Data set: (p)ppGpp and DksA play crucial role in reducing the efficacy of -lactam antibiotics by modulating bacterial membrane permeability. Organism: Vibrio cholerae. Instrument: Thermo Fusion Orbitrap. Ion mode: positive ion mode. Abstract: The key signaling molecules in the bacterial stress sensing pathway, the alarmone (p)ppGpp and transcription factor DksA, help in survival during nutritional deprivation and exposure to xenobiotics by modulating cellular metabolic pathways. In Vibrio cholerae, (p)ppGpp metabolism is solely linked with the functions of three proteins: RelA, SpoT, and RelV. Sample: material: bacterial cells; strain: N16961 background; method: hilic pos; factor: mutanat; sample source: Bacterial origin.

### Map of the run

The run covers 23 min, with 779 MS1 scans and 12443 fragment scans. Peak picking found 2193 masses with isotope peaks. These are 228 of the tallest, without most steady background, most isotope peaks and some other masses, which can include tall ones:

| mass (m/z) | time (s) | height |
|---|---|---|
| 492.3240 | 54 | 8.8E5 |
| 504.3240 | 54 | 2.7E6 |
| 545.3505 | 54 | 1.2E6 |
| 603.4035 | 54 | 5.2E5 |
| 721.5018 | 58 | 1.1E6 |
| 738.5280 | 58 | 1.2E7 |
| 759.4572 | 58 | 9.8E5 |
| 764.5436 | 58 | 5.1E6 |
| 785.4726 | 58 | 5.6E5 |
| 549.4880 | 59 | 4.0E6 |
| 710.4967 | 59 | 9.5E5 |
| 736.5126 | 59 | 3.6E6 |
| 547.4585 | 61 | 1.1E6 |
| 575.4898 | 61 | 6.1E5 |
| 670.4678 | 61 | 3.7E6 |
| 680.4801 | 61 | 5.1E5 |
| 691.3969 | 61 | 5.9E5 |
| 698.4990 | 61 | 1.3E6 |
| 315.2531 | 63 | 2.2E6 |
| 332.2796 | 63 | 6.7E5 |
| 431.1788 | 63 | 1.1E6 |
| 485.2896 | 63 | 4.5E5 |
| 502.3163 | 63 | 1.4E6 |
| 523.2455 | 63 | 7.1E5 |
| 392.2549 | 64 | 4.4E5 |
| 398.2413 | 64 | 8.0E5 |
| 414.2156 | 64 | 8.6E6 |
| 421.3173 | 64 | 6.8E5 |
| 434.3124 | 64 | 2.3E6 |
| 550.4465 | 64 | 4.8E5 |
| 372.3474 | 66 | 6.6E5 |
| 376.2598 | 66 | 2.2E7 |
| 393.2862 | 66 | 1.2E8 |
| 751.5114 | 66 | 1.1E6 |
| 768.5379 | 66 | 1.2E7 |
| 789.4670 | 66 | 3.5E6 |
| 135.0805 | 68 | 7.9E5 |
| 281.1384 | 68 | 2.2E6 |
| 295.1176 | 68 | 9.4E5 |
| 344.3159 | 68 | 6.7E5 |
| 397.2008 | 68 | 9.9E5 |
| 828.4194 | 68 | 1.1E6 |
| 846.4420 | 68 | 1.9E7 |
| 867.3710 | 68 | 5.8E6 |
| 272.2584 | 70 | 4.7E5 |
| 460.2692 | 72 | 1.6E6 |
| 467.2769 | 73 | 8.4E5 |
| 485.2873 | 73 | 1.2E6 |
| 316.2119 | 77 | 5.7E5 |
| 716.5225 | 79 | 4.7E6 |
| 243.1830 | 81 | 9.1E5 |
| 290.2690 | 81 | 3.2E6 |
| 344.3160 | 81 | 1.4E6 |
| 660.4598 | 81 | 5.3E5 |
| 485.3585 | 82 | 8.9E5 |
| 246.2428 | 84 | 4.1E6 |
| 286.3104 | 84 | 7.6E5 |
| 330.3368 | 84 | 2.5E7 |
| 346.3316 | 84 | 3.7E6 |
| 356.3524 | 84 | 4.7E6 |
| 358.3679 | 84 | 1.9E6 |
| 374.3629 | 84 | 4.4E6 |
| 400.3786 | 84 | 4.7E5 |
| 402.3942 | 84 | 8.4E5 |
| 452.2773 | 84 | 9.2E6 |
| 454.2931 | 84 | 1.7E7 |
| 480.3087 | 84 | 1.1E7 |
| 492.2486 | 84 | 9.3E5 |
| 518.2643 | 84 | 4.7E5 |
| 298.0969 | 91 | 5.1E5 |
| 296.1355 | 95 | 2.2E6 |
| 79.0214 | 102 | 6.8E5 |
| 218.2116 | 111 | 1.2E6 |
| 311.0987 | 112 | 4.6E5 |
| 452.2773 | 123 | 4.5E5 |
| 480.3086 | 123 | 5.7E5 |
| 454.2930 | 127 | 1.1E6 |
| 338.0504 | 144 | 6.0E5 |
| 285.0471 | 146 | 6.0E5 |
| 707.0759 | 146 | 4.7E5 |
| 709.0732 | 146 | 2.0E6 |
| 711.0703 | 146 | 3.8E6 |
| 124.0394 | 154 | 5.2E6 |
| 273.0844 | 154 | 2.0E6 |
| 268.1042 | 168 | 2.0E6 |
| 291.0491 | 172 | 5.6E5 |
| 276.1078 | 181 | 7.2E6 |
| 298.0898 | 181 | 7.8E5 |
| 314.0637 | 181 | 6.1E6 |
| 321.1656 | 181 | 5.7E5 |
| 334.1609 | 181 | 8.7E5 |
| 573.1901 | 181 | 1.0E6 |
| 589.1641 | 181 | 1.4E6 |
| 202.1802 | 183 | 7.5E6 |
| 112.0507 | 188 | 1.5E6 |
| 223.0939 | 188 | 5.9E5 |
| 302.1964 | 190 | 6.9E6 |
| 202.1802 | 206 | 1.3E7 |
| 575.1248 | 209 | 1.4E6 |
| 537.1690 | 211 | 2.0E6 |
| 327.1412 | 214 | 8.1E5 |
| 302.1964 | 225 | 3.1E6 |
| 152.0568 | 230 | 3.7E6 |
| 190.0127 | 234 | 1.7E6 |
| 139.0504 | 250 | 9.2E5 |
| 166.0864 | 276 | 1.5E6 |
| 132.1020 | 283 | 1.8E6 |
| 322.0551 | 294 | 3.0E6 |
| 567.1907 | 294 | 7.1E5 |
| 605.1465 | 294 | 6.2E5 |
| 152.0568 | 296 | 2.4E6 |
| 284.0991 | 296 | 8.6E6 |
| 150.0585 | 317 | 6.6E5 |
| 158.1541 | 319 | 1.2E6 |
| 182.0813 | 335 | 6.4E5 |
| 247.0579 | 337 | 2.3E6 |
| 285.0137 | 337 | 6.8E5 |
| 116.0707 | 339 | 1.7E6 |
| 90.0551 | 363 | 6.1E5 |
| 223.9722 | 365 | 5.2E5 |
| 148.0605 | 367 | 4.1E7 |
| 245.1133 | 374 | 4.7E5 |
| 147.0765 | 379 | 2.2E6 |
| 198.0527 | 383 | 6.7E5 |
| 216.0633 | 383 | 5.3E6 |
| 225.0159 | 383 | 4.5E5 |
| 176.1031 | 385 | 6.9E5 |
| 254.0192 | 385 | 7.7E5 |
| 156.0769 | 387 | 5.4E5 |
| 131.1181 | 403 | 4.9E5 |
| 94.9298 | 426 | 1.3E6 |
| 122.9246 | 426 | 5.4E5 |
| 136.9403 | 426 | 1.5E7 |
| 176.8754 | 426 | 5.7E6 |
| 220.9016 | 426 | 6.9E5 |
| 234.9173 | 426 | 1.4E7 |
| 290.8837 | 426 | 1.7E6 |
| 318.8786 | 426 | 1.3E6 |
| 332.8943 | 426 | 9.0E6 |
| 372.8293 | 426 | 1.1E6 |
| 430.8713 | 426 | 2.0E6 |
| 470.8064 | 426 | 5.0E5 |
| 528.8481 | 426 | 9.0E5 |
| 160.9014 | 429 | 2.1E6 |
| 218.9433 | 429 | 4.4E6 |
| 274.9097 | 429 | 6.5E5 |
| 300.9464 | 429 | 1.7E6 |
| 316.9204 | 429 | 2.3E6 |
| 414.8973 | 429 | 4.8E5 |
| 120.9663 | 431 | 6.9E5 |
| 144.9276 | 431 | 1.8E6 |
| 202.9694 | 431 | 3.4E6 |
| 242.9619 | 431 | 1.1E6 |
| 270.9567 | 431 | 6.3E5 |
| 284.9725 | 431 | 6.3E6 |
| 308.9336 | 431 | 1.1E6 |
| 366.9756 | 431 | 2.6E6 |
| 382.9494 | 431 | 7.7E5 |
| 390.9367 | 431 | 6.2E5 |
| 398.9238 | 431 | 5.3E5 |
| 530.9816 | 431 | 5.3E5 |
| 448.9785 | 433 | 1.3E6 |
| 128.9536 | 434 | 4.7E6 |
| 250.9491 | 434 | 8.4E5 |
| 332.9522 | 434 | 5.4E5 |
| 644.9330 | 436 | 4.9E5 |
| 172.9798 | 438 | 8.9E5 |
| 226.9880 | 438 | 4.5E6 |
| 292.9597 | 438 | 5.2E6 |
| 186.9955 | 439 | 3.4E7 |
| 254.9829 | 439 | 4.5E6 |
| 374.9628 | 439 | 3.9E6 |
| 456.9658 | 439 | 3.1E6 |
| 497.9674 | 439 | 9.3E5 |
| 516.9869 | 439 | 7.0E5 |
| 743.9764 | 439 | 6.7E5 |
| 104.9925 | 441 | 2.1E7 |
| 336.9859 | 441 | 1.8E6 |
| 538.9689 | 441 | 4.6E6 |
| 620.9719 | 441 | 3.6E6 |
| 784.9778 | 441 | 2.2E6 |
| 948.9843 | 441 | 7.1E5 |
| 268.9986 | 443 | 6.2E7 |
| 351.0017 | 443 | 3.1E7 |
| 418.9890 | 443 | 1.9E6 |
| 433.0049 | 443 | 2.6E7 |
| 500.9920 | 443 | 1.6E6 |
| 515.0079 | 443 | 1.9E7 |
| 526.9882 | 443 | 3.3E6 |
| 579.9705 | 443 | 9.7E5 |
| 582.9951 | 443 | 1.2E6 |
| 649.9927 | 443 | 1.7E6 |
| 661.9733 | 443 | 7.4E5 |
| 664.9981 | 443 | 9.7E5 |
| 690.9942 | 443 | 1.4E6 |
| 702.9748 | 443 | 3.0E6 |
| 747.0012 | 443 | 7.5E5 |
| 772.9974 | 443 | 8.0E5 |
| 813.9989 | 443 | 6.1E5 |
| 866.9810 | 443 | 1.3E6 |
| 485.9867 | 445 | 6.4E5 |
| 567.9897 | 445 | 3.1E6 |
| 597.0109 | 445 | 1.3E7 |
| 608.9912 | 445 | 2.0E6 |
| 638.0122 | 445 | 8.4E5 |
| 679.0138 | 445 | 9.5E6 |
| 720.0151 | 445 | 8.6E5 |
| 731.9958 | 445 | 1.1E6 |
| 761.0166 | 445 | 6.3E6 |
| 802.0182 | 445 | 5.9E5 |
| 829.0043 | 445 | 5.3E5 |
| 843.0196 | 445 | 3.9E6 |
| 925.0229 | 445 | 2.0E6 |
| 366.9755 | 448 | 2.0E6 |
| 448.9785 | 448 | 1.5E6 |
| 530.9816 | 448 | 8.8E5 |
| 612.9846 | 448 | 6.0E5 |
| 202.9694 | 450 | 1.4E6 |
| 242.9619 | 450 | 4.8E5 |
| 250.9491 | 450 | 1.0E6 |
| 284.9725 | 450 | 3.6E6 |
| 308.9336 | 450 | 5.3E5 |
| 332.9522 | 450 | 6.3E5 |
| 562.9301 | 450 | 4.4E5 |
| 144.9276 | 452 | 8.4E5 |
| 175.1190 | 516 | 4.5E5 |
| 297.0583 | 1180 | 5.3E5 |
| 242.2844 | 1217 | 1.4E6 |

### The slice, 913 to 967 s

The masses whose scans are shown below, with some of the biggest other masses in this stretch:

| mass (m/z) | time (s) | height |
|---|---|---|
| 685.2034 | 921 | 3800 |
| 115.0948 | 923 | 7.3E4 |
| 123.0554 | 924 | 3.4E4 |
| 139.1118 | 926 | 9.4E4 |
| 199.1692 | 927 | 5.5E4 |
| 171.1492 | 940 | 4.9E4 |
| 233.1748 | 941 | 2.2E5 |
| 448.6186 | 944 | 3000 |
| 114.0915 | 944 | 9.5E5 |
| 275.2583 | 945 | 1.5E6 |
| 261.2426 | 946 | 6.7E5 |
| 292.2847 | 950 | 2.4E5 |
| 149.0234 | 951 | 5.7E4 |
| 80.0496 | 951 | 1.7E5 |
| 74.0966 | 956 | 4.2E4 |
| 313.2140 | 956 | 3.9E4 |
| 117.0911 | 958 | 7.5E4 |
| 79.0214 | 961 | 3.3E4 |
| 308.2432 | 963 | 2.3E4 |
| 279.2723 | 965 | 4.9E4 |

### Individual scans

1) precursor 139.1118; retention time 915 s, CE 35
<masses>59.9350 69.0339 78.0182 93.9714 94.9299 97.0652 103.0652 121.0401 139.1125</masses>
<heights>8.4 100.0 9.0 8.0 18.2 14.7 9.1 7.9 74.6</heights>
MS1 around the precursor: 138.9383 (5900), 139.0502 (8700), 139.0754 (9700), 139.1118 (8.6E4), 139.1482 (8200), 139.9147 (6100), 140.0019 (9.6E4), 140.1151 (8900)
C9H15O+; most likely C9H14O as [M+H]+. No structure assigned. This scan alone may not settle the call. Confidence 0.78.
Assigned peaks: m/z 139.1125 precursor; m/z 97.0652 C6H9O+; m/z 69.0339 C4H5O+
Candidates for C9H14O [M+H]+, with the chance of each: Isophorone, CC1=CC(=O)CC(C)(C)C1, p=43%; 6-methylocta-2,5-dien-4-one, CC=CC(=O)C=C(C)CC, p=5%; not listed, p=52%

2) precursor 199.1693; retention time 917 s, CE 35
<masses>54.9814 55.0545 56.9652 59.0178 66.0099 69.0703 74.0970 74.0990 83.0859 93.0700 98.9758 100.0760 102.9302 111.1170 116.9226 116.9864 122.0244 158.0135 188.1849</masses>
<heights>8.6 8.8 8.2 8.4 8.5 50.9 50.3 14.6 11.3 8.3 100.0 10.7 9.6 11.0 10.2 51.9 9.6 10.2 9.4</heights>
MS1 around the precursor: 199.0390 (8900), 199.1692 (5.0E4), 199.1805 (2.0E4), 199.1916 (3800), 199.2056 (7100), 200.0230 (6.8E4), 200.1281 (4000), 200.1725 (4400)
Best ion formula, uncertain: C12H23O2+. Much of the strong signal is not assigned to this ion.

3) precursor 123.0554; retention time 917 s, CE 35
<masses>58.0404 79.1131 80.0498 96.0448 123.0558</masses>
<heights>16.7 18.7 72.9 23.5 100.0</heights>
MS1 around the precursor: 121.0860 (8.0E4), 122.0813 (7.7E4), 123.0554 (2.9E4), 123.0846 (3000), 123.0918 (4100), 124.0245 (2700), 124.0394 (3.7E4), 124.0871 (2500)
Tentatively Isonicotinamide, NC(=O)c1ccncc1 or a related isomer (C6H6N2O, [M+H]+). Confidence 0.53.
Assigned peaks: m/z 123.0558 precursor; m/z 96.0448 C5H6NO+; m/z 80.0498 C5H6N+

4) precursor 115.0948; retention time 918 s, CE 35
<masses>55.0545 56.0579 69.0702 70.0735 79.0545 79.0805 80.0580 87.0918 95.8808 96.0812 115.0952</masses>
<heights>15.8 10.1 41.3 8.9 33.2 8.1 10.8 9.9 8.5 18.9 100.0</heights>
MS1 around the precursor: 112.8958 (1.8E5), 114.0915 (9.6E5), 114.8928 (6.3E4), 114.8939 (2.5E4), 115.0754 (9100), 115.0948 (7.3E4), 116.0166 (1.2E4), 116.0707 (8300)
[M+H]+ of C6H11NO; best candidate, uncertain: Caprolactam, OC1=NCCCCC1. What was isolated is the M+1 isotope of that ion. Confidence 0.68. The spectrum may be mixed.

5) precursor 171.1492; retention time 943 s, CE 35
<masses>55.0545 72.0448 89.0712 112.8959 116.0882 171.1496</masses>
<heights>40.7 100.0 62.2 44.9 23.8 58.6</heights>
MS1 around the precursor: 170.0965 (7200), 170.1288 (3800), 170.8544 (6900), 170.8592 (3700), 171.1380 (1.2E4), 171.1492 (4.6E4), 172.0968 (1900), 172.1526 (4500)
C9H19N2O+; most likely C9H18N2O as [M+H]+. No structure assigned. Confidence 0.95.
Assigned peaks: m/z 171.1496 precursor; m/z 89.0712 C3H9N2O+; m/z 72.0448 C3H6NO+; m/z 55.0545 C4H7+
Candidates for C9H18N2O [M+H]+, with the chance of each: 3-Cyclohexyl-1,1-dimethylurea, CN(C)C(=O)NC1CCCCC1, p=25%; not listed, p=75%

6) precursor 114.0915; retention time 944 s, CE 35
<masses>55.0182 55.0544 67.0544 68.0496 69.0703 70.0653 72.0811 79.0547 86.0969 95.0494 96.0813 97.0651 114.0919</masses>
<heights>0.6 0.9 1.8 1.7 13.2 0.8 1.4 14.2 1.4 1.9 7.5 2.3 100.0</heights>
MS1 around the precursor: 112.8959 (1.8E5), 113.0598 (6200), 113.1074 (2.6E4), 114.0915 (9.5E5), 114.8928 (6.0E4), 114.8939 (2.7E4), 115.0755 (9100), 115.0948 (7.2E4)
Composition C6H12NO+; not identified further. Confidence 1.00.
Assigned peaks: m/z 114.0919 precursor; m/z 97.0651 C6H9O+; m/z 96.0813 C6H10N+; m/z 86.0969 C5H12N+; m/z 79.0547 C6H7+; m/z 72.0811 C4H10N+; m/z 70.0653 C4H8N+; m/z 69.0703 C5H9+; m/z 68.0496 C4H6N+; m/z 67.0544 C5H7+; m/z 55.0544 C4H7+

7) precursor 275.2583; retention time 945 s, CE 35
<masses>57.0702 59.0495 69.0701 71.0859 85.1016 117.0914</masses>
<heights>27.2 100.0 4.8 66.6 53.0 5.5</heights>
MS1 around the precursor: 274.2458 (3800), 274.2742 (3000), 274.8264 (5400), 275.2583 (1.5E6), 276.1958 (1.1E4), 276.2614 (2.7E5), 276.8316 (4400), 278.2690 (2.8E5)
C16H35O3+; most likely C16H34O3 as [M+H]+. No structure assigned. Confidence 0.99.
Assigned peaks: m/z 117.0914 C6H13O2+; m/z 85.1016 C6H13+; m/z 71.0859 C5H11+; m/z 69.0701 C5H9+; m/z 59.0495 C3H7O+; m/z 57.0702 C4H9+
Candidates for C16H34O3 [M+H]+, with the chance of each: 1-(1-decoxypropan-2-yloxy)propan-2-ol, CCCCCCCCCCOCC(C)OCC(C)O, p=11%; CC(C)CCCC(C)CCOCC(C)OCC(C)O (in silico), p=8%; not listed, p=81%

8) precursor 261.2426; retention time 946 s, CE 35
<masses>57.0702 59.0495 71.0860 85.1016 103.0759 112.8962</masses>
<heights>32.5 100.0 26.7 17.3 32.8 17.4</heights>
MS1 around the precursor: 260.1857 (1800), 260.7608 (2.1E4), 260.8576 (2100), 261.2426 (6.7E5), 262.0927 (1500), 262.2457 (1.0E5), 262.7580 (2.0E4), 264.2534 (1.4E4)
C15H33O3+; most likely C15H32O3 as [M+H]+. No structure assigned. Confidence 0.97.
Assigned peaks: m/z 103.0759 C5H11O2+; m/z 85.1016 C6H13+; m/z 71.0860 C5H11+; m/z 59.0495 C3H7O+; m/z 57.0702 C4H9+
Candidates for C15H32O3 [M+H]+, with the chance of each: 1-[2-(2-methoxyethoxy)ethoxy]decane, CCCCCCCCCCOCCOCCOC, p=45%; not listed, p=55%

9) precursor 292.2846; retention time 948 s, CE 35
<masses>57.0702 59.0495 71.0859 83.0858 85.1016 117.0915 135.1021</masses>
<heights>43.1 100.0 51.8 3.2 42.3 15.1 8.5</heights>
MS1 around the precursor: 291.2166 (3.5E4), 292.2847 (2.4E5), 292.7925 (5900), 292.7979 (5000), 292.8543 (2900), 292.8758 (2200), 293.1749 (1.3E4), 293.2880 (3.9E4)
C16H38NO3+; most likely C16H34O3 as [M+NH4]+. No structure assigned. Confidence 0.95.
Assigned peaks: m/z 135.1021 C6H15O3+; m/z 117.0915 C6H13O2+; m/z 85.1016 C6H13+; m/z 71.0859 C5H11+; m/z 59.0495 C3H7O+; m/z 57.0702 C4H9+

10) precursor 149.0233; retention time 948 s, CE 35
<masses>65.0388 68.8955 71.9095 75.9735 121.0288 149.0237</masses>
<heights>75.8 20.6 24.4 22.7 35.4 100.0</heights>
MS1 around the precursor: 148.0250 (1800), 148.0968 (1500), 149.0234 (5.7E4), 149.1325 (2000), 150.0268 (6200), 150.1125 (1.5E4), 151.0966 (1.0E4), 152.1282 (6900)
Composition C8H5O3+; not identified further. Confidence 1.00.
Assigned peaks: m/z 149.0237 precursor; m/z 121.0288 C7H5O2+; m/z 65.0388 C5H5+

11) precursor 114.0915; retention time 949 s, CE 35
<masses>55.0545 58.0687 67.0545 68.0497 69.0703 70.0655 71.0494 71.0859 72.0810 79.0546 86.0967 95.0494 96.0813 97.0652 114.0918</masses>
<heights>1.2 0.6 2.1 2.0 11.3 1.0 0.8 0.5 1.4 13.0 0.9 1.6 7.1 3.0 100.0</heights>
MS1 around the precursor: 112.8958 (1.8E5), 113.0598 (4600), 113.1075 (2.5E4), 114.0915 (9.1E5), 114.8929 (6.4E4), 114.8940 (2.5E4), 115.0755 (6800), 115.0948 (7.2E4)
Composition C6H12NO+; not identified further. Confidence 1.00.
Assigned peaks: m/z 114.0918 precursor; m/z 97.0652 C6H9O+; m/z 96.0813 C6H10N+; m/z 86.0967 C5H12N+; m/z 79.0546 C6H7+; m/z 72.0810 C4H10N+; m/z 71.0859 C5H11+; m/z 71.0494 C4H7O+; m/z 70.0655 C4H8N+; m/z 69.0703 C5H9+; m/z 68.0497 C4H6N+; m/z 67.0545 C5H7+; m/z 55.0545 C4H7+

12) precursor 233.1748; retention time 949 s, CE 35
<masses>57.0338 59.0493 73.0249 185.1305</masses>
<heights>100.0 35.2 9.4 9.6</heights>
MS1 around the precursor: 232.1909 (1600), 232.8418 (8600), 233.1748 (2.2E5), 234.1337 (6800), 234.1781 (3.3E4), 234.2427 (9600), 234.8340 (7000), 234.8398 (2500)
Composition C12H25O4+; not identified further. Confidence 0.98.
Assigned peaks: m/z 59.0493 C3H7O+; m/z 57.0338 C3H5O+

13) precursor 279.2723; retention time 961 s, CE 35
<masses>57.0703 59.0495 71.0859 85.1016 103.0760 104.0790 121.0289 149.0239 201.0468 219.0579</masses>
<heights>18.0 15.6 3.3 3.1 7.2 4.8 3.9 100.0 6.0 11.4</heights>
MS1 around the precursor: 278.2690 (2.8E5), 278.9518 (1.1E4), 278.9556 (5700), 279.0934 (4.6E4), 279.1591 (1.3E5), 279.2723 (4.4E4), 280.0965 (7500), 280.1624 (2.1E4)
Composition C15H36NO3+; not identified further. What was isolated is the M+1 isotope of that ion. The spectrum may be mixed.

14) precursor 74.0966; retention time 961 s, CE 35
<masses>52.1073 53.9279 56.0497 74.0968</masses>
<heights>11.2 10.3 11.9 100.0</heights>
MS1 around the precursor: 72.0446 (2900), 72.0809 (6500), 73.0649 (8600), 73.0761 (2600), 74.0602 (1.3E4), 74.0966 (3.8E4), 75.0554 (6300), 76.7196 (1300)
Best ion formula, uncertain: C4H12N+. This scan alone may not settle the call.

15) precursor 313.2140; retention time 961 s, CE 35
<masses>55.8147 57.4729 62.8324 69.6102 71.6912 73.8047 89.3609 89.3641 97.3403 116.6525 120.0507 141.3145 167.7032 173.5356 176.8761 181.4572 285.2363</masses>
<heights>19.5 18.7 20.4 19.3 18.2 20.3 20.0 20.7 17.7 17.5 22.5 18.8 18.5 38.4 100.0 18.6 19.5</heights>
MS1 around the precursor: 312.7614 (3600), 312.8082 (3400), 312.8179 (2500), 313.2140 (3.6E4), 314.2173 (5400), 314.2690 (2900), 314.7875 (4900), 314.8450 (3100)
Composition C16H34KO3+; not identified further. Another ion of the same compound would help confirm this. Much of the strong signal is not assigned to this ion.

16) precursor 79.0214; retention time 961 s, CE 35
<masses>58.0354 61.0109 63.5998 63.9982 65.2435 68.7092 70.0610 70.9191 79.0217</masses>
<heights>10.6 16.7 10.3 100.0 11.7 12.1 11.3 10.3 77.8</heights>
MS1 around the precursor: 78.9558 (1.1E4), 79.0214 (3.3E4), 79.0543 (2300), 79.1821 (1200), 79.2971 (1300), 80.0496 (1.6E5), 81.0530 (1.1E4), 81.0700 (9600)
[M+H]+ of C2H6OS; probably Dimethyl sulfoxide, C[S+](C)[O-] or a near isomer. Confidence 0.82.
Assigned peaks: m/z 79.0217 precursor; m/z 61.0109 C2H5S+
Candidates for C2H6OS [M+H]+, with the chance of each: Dimethyl sulfoxide, C[S+](C)[O-], p=38%; 2-Mercaptoethanol, OCCS, p=12%; not listed, p=50%

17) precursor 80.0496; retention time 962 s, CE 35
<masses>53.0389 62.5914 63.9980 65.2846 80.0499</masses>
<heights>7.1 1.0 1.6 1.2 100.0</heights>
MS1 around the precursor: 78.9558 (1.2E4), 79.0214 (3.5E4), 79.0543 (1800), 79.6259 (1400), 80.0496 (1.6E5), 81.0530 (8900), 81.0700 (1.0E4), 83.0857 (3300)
Composition C5H6N+; not identified further. May be an in-source fragment. Confidence 1.00.
Assigned peaks: m/z 80.0499 precursor; m/z 53.0389 C4H5+

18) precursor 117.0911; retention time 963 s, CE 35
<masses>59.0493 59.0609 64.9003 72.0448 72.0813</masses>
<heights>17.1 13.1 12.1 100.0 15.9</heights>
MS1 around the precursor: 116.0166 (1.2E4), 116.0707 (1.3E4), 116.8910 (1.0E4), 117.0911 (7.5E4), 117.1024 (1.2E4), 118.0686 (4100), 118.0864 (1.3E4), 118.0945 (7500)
C6H13O2+; most likely C6H12O2 as [M+H]+. No structure assigned. Much of the strong signal is not assigned to this ion.

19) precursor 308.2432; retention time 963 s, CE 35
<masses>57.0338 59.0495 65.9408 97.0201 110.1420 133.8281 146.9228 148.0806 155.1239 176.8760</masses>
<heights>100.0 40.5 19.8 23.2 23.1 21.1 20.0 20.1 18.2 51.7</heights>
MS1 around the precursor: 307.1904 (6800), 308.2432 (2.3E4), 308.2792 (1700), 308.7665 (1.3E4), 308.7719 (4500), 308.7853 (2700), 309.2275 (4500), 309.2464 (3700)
Composition C15H34NO5+; not identified further. Another ion of the same compound would help confirm this. Much of the strong signal is not assigned to this ion.

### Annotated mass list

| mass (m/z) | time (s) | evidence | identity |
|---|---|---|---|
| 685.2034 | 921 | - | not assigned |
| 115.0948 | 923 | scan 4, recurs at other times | perhaps an isotope peak of C6H12NO+ (perhaps background, or a peak's tail) |
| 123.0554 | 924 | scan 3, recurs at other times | tentatively Isonicotinamide or an isomer, C6H6N2O [M+H]+ (perhaps background, or a peak's tail) |
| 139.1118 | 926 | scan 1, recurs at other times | probably C9H14O [M+H]+ (perhaps background, or a peak's tail) |
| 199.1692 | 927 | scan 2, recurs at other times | tentatively C12H23O2+ (the spectrum may be mixed) (perhaps background, or a peak's tail) |
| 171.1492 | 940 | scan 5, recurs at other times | probably C9H18N2O [M+H]+ (perhaps background, or a peak's tail) |
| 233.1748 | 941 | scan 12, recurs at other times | C12H25O4+ (perhaps background, or a peak's tail) |
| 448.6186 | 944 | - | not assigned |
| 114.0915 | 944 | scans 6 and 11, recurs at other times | C6H12NO+ (perhaps background, or a peak's tail) |
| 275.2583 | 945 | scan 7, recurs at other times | probably C16H34O3 [M+H]+ (perhaps background, or a peak's tail) |
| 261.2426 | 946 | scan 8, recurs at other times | probably C15H32O3 [M+H]+ (perhaps background, or a peak's tail) |
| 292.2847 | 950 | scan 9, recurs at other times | probably C16H34O3 [M+NH4]+ (perhaps background, or a peak's tail) |
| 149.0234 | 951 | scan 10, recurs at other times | C8H5O3+ (perhaps background, or a peak's tail) |
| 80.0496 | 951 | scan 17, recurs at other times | C5H6N+ (perhaps background, or a peak's tail) |
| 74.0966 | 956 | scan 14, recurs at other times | tentatively C4H12N+ (perhaps background, or a peak's tail) |
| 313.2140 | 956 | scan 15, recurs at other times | probably C16H34KO3+ (the spectrum may be mixed) (perhaps background, or a peak's tail) |
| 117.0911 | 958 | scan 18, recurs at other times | probably C6H12O2 [M+H]+ (the spectrum may be mixed) (perhaps background, or a peak's tail) |
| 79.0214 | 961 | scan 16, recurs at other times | likely Dimethyl sulfoxide or an isomer, C2H6OS [M+H]+, usually a lab contaminant (perhaps background, or a peak's tail) |
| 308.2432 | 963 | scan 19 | probably C15H34NO5+ (the spectrum may be mixed) |
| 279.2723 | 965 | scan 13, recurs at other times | perhaps an isotope peak of C15H36NO3+ (perhaps background, or a peak's tail) |